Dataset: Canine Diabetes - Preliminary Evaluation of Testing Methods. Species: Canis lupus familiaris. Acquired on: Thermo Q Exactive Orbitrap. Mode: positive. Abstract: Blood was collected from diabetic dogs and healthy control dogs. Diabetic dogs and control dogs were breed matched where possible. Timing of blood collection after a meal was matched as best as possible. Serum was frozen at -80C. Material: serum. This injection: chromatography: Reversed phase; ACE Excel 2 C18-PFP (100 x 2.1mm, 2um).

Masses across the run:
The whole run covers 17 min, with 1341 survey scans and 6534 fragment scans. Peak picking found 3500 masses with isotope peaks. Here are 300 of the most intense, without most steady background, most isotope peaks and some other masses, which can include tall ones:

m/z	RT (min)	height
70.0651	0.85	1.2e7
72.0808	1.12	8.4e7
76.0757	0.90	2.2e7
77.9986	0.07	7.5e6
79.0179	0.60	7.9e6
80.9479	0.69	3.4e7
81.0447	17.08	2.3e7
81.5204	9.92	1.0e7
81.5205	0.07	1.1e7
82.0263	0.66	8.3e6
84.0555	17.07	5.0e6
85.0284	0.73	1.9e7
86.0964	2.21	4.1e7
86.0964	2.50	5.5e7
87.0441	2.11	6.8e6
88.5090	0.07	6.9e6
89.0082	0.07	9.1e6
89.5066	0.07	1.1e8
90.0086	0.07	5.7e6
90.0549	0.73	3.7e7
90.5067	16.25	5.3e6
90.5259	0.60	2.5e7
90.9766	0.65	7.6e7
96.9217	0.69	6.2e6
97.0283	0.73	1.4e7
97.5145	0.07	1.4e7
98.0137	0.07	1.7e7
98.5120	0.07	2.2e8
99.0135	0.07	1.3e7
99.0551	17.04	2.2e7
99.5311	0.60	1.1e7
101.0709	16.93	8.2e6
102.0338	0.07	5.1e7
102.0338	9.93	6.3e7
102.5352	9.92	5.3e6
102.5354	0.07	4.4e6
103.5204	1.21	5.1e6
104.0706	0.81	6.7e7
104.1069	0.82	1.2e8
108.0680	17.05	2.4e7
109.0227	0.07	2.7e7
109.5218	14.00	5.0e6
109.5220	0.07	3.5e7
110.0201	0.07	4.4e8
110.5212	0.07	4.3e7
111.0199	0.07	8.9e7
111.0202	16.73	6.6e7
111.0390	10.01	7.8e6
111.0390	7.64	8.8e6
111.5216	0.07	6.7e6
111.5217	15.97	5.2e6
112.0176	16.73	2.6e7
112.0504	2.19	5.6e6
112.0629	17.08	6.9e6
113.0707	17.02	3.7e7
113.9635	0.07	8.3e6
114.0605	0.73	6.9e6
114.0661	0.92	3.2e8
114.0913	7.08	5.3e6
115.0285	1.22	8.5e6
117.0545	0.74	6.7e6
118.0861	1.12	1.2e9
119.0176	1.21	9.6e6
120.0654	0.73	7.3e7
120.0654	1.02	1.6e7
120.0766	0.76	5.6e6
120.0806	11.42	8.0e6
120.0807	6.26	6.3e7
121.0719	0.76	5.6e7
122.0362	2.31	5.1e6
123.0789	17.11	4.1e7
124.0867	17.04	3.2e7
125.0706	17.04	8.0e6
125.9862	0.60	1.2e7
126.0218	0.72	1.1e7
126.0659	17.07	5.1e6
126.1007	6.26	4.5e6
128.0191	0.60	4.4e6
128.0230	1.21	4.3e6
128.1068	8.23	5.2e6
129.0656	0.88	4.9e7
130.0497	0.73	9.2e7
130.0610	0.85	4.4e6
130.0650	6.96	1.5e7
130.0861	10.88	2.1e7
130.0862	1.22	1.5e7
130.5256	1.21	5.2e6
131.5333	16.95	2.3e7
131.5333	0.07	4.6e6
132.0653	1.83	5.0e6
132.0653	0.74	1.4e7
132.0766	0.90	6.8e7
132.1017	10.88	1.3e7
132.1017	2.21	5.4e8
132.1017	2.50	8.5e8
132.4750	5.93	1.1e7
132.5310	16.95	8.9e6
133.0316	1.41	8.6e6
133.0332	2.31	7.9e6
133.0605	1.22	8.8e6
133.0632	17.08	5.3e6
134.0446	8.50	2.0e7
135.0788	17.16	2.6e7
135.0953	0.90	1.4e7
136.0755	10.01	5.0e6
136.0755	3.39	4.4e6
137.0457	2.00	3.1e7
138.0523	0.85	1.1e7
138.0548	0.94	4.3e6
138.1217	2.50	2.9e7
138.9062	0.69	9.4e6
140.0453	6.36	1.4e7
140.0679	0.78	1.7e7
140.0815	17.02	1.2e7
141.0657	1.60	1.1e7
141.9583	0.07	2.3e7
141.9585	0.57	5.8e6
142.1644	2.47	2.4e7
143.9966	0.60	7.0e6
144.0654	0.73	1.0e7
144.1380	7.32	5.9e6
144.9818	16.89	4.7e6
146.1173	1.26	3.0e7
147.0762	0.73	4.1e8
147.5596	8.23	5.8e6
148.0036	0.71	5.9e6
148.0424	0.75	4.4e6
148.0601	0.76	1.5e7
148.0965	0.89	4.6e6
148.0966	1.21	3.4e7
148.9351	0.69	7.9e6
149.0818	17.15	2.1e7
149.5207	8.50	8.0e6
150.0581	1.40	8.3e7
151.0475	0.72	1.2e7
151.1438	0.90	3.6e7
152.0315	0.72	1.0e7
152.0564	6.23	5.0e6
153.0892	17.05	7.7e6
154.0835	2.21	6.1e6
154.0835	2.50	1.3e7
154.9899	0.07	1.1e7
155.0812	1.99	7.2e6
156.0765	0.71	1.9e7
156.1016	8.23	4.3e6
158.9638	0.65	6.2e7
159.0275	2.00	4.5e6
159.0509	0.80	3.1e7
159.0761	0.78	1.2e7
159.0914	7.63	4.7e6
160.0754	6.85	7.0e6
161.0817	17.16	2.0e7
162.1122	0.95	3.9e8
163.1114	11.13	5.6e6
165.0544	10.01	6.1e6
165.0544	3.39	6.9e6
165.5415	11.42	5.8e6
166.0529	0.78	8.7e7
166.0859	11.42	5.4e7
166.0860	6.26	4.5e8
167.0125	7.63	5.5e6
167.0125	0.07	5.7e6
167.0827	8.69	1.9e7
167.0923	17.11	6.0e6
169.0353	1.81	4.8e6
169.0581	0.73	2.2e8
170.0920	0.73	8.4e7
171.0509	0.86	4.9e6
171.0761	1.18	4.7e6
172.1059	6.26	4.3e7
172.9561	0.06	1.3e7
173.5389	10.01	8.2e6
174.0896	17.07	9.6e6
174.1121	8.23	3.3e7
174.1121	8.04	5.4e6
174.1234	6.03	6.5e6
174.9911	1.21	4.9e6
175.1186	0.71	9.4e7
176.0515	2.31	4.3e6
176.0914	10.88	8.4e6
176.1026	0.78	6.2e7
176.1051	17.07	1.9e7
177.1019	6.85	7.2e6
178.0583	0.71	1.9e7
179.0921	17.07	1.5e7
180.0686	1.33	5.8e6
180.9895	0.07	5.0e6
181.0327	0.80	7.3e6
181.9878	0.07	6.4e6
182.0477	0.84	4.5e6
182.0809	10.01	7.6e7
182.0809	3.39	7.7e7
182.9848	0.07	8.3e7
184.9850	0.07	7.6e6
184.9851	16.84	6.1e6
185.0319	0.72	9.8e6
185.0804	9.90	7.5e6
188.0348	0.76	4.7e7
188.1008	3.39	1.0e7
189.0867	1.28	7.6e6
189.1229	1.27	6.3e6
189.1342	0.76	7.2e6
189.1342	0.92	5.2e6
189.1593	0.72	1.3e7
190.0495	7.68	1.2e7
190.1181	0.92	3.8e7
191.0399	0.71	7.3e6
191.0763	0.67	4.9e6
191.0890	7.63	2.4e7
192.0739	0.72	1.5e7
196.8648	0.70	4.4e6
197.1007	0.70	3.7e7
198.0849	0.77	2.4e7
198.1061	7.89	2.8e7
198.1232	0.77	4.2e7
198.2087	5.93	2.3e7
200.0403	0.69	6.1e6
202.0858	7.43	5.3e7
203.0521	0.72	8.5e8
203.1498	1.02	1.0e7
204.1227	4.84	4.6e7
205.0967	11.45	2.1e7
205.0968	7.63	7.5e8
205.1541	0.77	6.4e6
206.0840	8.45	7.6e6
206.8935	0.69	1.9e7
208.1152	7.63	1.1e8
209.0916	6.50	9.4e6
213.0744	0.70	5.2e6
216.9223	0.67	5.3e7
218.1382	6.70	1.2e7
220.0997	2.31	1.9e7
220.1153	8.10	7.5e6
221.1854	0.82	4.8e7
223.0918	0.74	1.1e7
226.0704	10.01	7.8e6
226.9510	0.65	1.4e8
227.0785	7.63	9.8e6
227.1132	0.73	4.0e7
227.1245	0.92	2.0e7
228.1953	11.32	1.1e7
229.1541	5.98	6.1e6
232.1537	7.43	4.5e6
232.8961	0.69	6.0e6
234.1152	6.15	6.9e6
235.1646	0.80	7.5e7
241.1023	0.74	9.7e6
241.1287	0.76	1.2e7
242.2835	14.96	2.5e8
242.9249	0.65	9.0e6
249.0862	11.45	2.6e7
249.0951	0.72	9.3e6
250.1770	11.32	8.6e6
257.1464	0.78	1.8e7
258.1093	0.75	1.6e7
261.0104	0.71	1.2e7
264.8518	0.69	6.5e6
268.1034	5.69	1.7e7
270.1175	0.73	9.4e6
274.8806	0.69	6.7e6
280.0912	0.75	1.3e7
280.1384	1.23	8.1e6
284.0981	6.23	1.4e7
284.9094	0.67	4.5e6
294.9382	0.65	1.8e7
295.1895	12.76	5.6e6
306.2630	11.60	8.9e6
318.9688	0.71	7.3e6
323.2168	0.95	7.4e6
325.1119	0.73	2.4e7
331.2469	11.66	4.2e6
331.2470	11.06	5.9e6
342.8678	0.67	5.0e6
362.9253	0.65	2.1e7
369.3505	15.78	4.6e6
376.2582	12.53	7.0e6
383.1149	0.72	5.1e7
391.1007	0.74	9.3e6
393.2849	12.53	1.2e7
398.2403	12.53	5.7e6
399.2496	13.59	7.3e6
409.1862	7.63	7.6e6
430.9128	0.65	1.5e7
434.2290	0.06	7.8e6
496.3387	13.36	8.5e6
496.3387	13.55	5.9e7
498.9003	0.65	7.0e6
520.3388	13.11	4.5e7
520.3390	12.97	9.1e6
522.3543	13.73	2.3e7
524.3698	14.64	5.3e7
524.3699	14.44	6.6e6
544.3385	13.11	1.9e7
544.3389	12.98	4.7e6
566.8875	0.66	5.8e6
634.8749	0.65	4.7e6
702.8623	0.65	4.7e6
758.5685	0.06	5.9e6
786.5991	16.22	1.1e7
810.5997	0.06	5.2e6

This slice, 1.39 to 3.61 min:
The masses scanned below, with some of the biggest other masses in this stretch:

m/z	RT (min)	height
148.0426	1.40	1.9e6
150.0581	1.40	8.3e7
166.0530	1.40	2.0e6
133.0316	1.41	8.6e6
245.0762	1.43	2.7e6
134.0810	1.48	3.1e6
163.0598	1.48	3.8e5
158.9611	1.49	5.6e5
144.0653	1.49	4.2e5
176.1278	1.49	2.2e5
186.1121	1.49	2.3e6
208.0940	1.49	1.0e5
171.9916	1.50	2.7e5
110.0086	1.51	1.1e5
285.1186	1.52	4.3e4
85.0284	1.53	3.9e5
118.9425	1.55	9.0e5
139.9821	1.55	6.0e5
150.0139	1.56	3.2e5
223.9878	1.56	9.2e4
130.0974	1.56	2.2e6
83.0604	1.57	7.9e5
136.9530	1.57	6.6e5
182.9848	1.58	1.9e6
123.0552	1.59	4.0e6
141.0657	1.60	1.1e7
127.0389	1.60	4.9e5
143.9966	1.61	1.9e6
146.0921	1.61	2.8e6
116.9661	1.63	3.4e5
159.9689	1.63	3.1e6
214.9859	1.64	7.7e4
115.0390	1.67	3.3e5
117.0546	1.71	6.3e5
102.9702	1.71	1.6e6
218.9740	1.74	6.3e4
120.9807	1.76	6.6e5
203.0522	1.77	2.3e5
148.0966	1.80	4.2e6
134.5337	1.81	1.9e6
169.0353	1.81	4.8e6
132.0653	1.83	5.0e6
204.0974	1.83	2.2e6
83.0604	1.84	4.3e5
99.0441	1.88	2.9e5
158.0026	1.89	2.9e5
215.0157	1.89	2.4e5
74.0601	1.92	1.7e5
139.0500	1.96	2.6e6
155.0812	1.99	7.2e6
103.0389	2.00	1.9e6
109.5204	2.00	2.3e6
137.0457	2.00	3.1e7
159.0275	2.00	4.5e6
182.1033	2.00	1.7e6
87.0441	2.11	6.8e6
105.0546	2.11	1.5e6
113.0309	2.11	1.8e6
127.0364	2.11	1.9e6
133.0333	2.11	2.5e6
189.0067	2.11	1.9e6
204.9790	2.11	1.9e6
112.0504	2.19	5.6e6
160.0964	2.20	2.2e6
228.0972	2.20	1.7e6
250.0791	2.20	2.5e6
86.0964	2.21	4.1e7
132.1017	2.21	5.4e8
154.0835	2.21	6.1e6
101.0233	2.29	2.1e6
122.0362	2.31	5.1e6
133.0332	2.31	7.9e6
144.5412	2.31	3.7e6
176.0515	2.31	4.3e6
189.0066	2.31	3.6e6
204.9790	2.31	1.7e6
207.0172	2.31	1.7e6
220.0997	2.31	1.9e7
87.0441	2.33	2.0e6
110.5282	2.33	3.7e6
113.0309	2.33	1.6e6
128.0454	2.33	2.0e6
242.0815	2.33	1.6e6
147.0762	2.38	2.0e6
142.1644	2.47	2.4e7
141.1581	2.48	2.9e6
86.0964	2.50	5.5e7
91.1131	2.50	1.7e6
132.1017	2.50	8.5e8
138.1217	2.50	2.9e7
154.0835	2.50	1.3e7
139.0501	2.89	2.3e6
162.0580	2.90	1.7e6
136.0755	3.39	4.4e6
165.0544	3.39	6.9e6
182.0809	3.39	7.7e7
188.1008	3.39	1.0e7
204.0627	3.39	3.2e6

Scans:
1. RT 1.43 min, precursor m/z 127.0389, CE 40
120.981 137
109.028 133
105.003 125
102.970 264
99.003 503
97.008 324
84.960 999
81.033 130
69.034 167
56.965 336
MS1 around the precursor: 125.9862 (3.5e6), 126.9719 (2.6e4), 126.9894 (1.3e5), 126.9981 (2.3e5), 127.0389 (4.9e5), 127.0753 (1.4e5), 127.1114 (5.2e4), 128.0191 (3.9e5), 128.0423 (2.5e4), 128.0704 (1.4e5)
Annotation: Best ion formula, uncertain: C6H7O3+. This scan alone may not settle the call. Some main peaks are unassigned, so the spectrum may be mixed. The spectrum may be mixed.

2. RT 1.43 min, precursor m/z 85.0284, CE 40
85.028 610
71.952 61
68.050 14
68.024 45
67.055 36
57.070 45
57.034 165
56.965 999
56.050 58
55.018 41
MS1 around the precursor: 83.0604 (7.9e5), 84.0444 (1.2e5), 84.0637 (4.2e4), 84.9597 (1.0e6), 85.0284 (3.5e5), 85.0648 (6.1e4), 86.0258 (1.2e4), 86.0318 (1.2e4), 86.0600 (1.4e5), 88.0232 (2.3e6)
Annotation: Best ion formula, uncertain: C4H5O2+. Another ion of the same compound would help confirm this. The spectrum may be mixed.

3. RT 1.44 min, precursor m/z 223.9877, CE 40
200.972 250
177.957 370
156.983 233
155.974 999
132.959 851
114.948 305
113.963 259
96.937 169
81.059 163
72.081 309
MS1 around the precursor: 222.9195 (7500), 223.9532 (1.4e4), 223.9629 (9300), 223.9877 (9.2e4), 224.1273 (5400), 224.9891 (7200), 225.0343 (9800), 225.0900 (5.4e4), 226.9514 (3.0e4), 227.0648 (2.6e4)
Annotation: Reads as inorganic or metal-containing ion.

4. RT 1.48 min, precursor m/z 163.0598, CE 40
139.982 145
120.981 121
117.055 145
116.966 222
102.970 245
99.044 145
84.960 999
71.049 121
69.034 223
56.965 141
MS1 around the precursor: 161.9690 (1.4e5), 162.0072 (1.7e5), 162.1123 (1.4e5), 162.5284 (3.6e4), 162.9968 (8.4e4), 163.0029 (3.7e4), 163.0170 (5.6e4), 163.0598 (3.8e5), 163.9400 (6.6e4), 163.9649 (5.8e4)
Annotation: Best ion formula, uncertain: C6H11O5+. Some main peaks are unassigned, so the spectrum may be mixed.

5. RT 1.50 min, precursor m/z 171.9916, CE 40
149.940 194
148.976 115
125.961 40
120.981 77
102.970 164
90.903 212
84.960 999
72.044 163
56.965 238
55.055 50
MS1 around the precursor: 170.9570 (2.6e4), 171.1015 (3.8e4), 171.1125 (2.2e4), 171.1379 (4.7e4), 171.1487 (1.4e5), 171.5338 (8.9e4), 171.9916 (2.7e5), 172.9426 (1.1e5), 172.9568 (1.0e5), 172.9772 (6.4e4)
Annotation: Reads as inorganic or metal-containing ion.

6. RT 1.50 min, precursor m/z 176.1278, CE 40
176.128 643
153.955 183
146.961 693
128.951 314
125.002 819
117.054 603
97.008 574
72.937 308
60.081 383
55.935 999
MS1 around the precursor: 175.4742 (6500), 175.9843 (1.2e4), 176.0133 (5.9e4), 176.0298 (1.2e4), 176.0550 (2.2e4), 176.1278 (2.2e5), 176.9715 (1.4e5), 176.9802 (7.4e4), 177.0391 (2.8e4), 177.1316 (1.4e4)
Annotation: Best ion formula, uncertain: C8H18NO3+. Some main peaks are unassigned, so the spectrum may be mixed.

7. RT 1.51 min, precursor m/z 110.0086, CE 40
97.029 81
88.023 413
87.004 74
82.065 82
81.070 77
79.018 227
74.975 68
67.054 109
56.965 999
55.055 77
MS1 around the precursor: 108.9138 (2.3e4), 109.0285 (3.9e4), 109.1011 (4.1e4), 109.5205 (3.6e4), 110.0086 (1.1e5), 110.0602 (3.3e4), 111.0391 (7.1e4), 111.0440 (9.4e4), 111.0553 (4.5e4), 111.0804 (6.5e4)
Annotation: No formula scored well. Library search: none. The spectrum may be mixed.

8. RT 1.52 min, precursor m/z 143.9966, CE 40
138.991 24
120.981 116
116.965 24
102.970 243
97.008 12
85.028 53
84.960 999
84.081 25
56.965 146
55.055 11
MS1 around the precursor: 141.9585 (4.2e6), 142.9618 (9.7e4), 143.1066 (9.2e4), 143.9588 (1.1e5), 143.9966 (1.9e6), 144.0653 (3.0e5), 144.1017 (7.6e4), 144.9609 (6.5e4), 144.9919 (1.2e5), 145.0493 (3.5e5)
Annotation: Reads as inorganic or metal-containing ion.

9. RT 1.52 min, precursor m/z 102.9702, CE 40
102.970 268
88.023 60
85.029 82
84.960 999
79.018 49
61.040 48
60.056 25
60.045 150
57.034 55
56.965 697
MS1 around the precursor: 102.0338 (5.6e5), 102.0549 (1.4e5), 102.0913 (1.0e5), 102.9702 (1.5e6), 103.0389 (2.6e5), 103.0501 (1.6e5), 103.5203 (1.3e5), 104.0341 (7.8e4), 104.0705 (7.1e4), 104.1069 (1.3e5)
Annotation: Losses from the precursor: H2O to 84.960, CH2O2 to 56.965. No formula scored well. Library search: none.

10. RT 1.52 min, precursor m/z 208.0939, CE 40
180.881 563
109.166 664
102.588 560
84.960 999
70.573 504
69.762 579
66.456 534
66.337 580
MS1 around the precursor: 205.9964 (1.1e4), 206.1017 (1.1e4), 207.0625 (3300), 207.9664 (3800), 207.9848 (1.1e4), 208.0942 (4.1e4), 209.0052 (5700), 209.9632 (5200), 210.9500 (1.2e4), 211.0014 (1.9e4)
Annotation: The ion is C9H15NNaO3+. Another ion of the same compound would help confirm this. Some main peaks are unassigned, so the spectrum may be mixed.

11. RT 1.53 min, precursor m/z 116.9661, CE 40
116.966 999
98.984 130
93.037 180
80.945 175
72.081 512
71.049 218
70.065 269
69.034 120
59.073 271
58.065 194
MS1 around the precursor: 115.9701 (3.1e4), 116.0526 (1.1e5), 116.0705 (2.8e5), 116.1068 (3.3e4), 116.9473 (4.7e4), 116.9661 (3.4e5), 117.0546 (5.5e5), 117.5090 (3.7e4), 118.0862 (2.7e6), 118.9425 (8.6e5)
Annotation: Losses from the precursor: 2 H2O to 80.945. No formula scored well. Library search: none. The spectrum may be mixed.

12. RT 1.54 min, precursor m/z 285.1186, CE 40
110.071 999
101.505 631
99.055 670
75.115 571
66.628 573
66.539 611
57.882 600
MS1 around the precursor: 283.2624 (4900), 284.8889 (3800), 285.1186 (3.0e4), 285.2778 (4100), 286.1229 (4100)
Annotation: Best ion formula, uncertain: C11H17N4O5+. This scan alone may not settle the call. Some main peaks are unassigned, so the spectrum may be mixed.

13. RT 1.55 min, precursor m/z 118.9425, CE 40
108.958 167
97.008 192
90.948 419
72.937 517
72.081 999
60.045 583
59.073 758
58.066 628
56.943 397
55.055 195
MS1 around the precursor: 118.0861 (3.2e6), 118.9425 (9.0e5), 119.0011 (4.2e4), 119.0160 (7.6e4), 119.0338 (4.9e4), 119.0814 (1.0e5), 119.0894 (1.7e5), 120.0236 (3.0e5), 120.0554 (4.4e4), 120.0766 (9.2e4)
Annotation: Reads as iron adduct ion (FeCH3O3+). This scan alone may not settle the call.

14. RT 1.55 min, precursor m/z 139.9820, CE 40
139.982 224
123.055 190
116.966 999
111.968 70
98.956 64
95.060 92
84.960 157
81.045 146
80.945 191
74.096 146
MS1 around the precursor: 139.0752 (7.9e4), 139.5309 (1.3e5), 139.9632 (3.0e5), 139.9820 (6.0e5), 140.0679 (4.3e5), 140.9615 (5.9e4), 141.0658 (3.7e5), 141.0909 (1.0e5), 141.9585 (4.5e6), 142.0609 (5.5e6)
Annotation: Reads as inorganic or metal-containing ion. The spectrum may be mixed.

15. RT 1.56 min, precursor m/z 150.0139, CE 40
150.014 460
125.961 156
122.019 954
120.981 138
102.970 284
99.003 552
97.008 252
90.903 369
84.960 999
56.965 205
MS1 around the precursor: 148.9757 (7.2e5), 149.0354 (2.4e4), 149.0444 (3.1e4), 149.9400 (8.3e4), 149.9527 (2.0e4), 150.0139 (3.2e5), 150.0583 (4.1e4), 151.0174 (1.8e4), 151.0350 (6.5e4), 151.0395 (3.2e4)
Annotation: Reads as inorganic or metal-containing ion.

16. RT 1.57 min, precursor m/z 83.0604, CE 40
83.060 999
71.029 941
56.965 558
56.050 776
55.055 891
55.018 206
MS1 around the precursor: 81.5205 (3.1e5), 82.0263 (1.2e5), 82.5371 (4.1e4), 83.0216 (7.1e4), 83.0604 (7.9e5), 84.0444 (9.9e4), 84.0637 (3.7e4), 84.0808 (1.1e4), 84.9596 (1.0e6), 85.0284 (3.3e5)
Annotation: Likely formula C4H6N2 ([M+H]+, ion C4H7N2+).

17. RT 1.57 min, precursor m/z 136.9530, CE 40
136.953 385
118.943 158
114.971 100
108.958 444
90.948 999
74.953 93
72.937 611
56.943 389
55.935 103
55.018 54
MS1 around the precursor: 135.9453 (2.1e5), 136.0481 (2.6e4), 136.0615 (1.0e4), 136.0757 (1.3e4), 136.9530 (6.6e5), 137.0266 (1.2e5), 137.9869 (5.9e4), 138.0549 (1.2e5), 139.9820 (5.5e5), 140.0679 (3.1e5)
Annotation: Reads as inorganic or metal-containing ion.

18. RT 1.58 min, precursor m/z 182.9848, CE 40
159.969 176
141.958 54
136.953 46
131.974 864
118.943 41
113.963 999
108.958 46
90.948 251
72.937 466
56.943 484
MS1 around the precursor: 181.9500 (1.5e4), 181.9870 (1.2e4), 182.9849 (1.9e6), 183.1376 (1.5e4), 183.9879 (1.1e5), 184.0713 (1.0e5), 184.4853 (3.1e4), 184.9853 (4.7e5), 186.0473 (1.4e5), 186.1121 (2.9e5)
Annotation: Reads as inorganic or metal-containing ion.

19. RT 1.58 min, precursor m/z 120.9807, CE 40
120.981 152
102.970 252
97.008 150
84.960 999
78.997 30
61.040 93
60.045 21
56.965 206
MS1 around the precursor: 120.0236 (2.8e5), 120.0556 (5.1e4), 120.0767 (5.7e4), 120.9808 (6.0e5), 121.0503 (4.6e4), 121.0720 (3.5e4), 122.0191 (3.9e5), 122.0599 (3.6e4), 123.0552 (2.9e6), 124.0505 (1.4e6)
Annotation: Reads as inorganic or metal-containing ion.

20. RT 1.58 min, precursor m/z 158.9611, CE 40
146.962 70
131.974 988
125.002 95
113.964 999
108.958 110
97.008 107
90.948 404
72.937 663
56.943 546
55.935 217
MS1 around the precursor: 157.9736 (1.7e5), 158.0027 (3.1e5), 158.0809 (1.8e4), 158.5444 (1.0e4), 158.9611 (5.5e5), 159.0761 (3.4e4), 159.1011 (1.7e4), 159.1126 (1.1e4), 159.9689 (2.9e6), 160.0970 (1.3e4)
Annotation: Reads as inorganic or metal-containing ion.

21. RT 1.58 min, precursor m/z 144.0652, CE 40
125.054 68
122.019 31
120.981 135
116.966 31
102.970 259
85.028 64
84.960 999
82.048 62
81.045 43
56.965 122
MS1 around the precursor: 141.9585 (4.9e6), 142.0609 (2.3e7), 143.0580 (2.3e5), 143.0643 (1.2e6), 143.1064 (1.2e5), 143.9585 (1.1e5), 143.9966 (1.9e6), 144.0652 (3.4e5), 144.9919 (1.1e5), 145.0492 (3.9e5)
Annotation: The ion is C6H10NO3+. Another ion of the same compound would help confirm this. Some main peaks are unassigned, so the spectrum may be mixed. The spectrum may be mixed.

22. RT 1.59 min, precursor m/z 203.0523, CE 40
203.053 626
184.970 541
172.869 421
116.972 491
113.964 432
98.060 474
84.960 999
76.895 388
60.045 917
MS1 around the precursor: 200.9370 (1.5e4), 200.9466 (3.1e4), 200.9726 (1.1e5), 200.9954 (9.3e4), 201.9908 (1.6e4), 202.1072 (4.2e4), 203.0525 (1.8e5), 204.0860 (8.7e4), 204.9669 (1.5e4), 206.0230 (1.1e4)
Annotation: Reads as inorganic or metal-containing ion. This scan alone may not settle the call.

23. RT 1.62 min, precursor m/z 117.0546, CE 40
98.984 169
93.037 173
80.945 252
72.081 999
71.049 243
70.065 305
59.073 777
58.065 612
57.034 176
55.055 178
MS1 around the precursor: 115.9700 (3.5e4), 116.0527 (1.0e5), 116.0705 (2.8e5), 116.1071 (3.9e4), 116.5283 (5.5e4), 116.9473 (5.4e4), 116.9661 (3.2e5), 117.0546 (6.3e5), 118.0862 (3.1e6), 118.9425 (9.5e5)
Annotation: Losses from the precursor: CH2O2 to 71.049, C2H4O2 to 57.034. No formula scored well. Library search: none.

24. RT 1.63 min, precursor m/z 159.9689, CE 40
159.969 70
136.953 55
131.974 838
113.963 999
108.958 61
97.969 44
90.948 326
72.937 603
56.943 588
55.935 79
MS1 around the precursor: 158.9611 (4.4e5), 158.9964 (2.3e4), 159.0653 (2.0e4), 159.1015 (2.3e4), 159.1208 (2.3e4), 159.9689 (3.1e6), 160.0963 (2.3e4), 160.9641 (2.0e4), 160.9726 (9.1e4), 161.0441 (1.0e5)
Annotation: Reads as inorganic or metal-containing ion.

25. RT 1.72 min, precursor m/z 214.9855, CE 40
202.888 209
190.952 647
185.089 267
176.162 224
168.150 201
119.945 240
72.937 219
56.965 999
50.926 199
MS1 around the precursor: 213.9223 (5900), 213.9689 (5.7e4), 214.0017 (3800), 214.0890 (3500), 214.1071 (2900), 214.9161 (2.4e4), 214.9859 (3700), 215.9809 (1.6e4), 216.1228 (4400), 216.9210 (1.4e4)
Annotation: Reads as inorganic or metal-containing ion. The spectrum may be mixed.

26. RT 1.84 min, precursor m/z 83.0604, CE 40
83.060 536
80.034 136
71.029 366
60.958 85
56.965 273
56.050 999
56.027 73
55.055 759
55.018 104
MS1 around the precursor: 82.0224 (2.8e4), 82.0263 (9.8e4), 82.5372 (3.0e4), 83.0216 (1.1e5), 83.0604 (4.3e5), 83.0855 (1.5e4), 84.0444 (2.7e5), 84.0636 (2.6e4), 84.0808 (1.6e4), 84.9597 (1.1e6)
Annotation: The ion is C4H7N2+. This scan alone may not settle the call.

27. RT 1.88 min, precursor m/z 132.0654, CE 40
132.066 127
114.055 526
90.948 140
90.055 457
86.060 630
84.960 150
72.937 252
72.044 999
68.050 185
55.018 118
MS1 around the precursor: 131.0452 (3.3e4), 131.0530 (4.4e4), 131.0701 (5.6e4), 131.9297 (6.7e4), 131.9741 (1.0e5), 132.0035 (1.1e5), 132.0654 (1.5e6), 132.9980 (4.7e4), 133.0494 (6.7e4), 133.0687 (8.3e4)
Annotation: The ion is C5H10NO3+. Another ion of the same compound would help confirm this.
Peak formulas, by exact mass:
  m/z 132.066 precursor
  m/z 114.055 C5H8NO2+ (loss of H2O)
  m/z 90.055 C3H8NO2+ (loss of C2H2O)
  m/z 86.060 C4H8NO+ (loss of CH2O2)
  m/z 72.044 C3H6NO+ (loss of C2H4O2)
  m/z 68.050 C4H6N+ (loss of CH2O2 + H2O)
  m/z 55.018 C3H3O+ (loss of C2H7NO2)

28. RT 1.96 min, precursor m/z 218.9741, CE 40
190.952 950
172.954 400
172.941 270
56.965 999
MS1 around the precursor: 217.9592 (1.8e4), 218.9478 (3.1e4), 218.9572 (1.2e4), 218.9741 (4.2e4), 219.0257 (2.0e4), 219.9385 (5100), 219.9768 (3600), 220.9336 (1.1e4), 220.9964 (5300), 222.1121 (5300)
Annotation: Reads as inorganic or metal-containing ion. The spectrum may be mixed.

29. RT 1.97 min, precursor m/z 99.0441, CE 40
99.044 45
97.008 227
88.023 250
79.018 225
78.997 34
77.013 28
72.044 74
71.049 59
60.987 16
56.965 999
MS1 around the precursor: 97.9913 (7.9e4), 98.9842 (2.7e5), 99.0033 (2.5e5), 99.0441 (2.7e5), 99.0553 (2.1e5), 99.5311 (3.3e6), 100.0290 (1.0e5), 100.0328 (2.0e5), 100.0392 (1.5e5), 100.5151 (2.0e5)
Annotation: Best ion formula, uncertain: C5H7O2+. Another ion of the same compound would help confirm this. Some main peaks are unassigned, so the spectrum may be mixed. The spectrum may be mixed.

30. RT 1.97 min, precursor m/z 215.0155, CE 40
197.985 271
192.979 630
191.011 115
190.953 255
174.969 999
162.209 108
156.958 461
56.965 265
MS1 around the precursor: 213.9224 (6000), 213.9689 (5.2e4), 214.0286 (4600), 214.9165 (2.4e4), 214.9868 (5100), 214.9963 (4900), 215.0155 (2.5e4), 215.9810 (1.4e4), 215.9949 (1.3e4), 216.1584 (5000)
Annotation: Reads as inorganic or metal-containing ion. The spectrum may be mixed.

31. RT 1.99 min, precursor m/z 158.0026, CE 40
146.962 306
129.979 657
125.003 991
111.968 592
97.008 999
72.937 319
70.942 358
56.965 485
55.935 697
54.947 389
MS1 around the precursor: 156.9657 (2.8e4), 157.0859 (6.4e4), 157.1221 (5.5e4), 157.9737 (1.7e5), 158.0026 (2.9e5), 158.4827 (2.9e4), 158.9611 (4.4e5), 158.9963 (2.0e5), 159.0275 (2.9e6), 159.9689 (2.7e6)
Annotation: Reads as inorganic or metal-containing ion. This scan alone may not settle the call.

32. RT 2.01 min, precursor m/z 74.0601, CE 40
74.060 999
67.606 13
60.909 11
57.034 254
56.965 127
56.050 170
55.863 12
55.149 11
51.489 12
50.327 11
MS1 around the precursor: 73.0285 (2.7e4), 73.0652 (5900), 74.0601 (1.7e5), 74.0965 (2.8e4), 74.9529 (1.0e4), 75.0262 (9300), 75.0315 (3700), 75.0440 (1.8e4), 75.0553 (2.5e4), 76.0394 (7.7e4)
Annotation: Likely formula C3H7NO ([M+H]+, ion C3H8NO+).
Peak formulas, by exact mass:
  m/z 74.060 precursor
  m/z 57.034 C3H5O+ (loss of NH3)
  m/z 56.050 C3H6N+ (loss of H2O)
Candidates for C3H7NO [M+H]+, with the chance of each:
  Aminoacetone, CC(=O)CN, p=0.43
  Propanamide, CCC(N)=O, p=0.04
  3-Aminopropanal, NCCC=O, p=0.03
  something else, p=0.50

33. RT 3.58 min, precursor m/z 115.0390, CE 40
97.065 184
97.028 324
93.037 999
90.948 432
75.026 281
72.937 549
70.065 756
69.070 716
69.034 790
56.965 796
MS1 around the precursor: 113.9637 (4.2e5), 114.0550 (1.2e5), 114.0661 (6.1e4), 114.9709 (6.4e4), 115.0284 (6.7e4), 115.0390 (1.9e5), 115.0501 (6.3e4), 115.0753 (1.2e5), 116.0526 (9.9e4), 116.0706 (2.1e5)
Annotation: Losses from the precursor: H2O to 97.028, CH2O2 to 69.034. No formula scored well. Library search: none. The spectrum may be mixed.

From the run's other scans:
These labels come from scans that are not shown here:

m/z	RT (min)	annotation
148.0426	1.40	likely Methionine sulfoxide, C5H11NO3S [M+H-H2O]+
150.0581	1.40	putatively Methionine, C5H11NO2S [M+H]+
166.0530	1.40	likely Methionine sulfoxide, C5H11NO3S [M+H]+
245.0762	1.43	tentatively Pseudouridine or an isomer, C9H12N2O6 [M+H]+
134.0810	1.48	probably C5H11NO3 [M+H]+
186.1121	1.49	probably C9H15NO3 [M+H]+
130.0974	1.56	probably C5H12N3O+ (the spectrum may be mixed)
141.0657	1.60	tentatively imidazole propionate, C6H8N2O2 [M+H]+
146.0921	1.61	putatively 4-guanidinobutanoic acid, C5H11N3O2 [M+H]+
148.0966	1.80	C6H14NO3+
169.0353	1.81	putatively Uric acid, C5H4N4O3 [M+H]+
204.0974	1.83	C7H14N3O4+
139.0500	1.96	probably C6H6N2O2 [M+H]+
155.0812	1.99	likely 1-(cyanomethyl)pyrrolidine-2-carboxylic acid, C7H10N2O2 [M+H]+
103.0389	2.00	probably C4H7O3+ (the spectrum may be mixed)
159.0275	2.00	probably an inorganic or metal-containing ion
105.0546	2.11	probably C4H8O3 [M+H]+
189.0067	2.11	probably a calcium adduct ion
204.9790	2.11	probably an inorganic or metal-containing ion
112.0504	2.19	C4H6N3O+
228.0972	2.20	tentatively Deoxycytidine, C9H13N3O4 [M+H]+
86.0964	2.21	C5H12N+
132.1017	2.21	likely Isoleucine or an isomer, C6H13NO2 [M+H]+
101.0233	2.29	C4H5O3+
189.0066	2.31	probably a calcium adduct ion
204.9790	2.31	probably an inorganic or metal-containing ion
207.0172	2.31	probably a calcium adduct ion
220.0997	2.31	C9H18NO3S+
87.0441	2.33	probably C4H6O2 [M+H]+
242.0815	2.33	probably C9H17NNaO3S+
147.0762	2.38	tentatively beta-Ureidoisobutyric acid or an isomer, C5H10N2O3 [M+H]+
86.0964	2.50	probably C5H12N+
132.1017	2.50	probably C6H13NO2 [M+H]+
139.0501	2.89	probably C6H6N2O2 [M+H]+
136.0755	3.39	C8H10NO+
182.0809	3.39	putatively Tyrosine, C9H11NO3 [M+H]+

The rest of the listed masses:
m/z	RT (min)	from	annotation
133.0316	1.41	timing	probably [M+H-NH3]+ of the molecule that gives 150.0581 (putatively Methionine)
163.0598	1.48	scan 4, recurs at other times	tentatively C6H11O5+ (the spectrum may be mixed) (perhaps background, or a peak's tail)
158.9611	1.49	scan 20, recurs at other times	probably an inorganic or metal-containing ion (perhaps background, or a peak's tail)
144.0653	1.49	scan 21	probably C6H10NO3+ (the spectrum may be mixed)
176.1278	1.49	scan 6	tentatively C8H18NO3+ (the spectrum may be mixed)
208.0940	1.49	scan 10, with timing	probably [M+Na]+ of the molecule that gives 186.1121 (C9H15NO3)
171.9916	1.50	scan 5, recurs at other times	probably an inorganic or metal-containing ion (perhaps background, or a peak's tail)
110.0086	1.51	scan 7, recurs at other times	unassigned (perhaps background, or a peak's tail)
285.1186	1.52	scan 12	tentatively C11H17N4O5+ (the spectrum may be mixed)
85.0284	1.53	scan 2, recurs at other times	tentatively C4H5O2+ (the spectrum may be mixed) (perhaps background, or a peak's tail)
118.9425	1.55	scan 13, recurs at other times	probably an iron adduct ion (perhaps background, or a peak's tail)
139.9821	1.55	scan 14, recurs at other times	probably an inorganic or metal-containing ion (perhaps background, or a peak's tail)
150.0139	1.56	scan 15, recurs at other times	probably an inorganic or metal-containing ion (perhaps background, or a peak's tail)
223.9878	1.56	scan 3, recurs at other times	probably an inorganic or metal-containing ion (perhaps background, or a peak's tail)
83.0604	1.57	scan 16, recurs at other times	probably C4H6N2 [M+H]+ (perhaps background, or a peak's tail)
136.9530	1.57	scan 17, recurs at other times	probably an inorganic or metal-containing ion (perhaps background, or a peak's tail)
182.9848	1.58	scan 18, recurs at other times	probably an inorganic or metal-containing ion (perhaps background, or a peak's tail)
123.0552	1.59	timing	probably [M+H-H2O]+ of the molecule that gives 141.0657 (tentatively imidazole propionate)
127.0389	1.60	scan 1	tentatively C6H7O3+ (the spectrum may be mixed)
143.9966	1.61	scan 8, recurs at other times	probably an inorganic or metal-containing ion (perhaps background, or a peak's tail)
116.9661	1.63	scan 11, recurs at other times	unassigned (perhaps background, or a peak's tail)
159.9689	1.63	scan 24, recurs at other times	probably an inorganic or metal-containing ion (perhaps background, or a peak's tail)
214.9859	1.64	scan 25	probably an inorganic or metal-containing ion
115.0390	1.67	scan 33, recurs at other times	unassigned (perhaps background, or a peak's tail)
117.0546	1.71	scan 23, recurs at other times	unassigned (perhaps background, or a peak's tail)
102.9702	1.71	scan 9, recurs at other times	unassigned (perhaps background, or a peak's tail)
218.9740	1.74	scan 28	probably an inorganic or metal-containing ion
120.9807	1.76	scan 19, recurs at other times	probably an inorganic or metal-containing ion (perhaps background, or a peak's tail)
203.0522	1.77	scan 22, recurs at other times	probably an inorganic or metal-containing ion (perhaps background, or a peak's tail)
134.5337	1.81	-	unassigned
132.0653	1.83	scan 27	probably C5H10NO3+
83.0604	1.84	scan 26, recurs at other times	probably C4H7N2+ (perhaps background, or a peak's tail)
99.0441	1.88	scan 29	tentatively C5H7O2+ (the spectrum may be mixed)
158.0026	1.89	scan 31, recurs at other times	probably an inorganic or metal-containing ion (perhaps background, or a peak's tail)
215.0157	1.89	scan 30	probably an inorganic or metal-containing ion
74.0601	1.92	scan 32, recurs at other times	probably C3H7NO [M+H]+ (perhaps background, or a peak's tail)
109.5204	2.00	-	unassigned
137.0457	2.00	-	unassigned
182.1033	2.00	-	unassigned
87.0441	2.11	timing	probably [M+H-H2O]+ of the molecule that gives 105.0546 (C4H8O3)
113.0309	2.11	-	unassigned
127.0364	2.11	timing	probably [M+Na]+ of the molecule that gives 105.0546 (C4H8O3)
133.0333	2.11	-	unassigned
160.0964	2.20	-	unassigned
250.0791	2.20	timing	probably [M+Na]+ of the molecule that gives 228.0972 (tentatively Deoxycytidine)
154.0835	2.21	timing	probably [M+Na]+ of the molecule that gives 132.1017 (likely Isoleucine or an isomer)
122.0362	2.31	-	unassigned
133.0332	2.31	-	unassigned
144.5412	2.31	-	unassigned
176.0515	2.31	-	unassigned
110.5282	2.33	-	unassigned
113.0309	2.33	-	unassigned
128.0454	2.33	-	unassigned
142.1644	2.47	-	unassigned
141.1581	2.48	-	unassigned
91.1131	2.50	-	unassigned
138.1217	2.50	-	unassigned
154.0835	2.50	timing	probably [M+Na]+ of the molecule that gives 132.1017 (C6H13NO2)
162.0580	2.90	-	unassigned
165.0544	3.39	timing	probably [M+H-NH3]+ of the molecule that gives 182.0809 (putatively Tyrosine)
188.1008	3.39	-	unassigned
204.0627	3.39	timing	probably [M+Na]+ of the molecule that gives 182.0809 (putatively Tyrosine)

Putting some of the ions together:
- At 1.40 min, 2 masses probably come from one molecule, putatively Methionine (C5H11NO2S): 150.0581 [M+H]+ and 133.0316 [M+H-NH3]+.
- At 1.49 min, 2 masses probably come from one molecule, C9H15NO3: 186.1121 [M+H]+ and 208.0940 [M+Na]+.
- At 1.60 min, 2 masses probably come from one molecule, tentatively imidazole propionate (C6H8N2O2): 141.0657 [M+H]+ and 123.0552 [M+H-H2O]+.
- At 2.11 min, 3 masses probably come from one molecule, C4H8O3: 105.0546 [M+H]+, 127.0364 [M+Na]+ and 87.0441 [M+H-H2O]+.
- At 2.20 min, 2 masses probably come from one molecule, tentatively Deoxycytidine (C9H13N3O4): 228.0972 [M+H]+ and 250.0791 [M+Na]+.
- At 2.21 min, 2 masses probably come from one molecule, likely Isoleucine or an isomer (C6H13NO2): 132.1017 [M+H]+ and 154.0835 [M+Na]+.
- At 2.50 min, 2 masses probably come from one molecule, C6H13NO2: 132.1017 [M+H]+ and 154.0835 [M+Na]+.
- At 3.39 min, 3 masses probably come from one molecule, putatively Tyrosine (C9H11NO3): 182.0809 [M+H]+, 204.0627 [M+Na]+ and 165.0544 [M+H-NH3]+.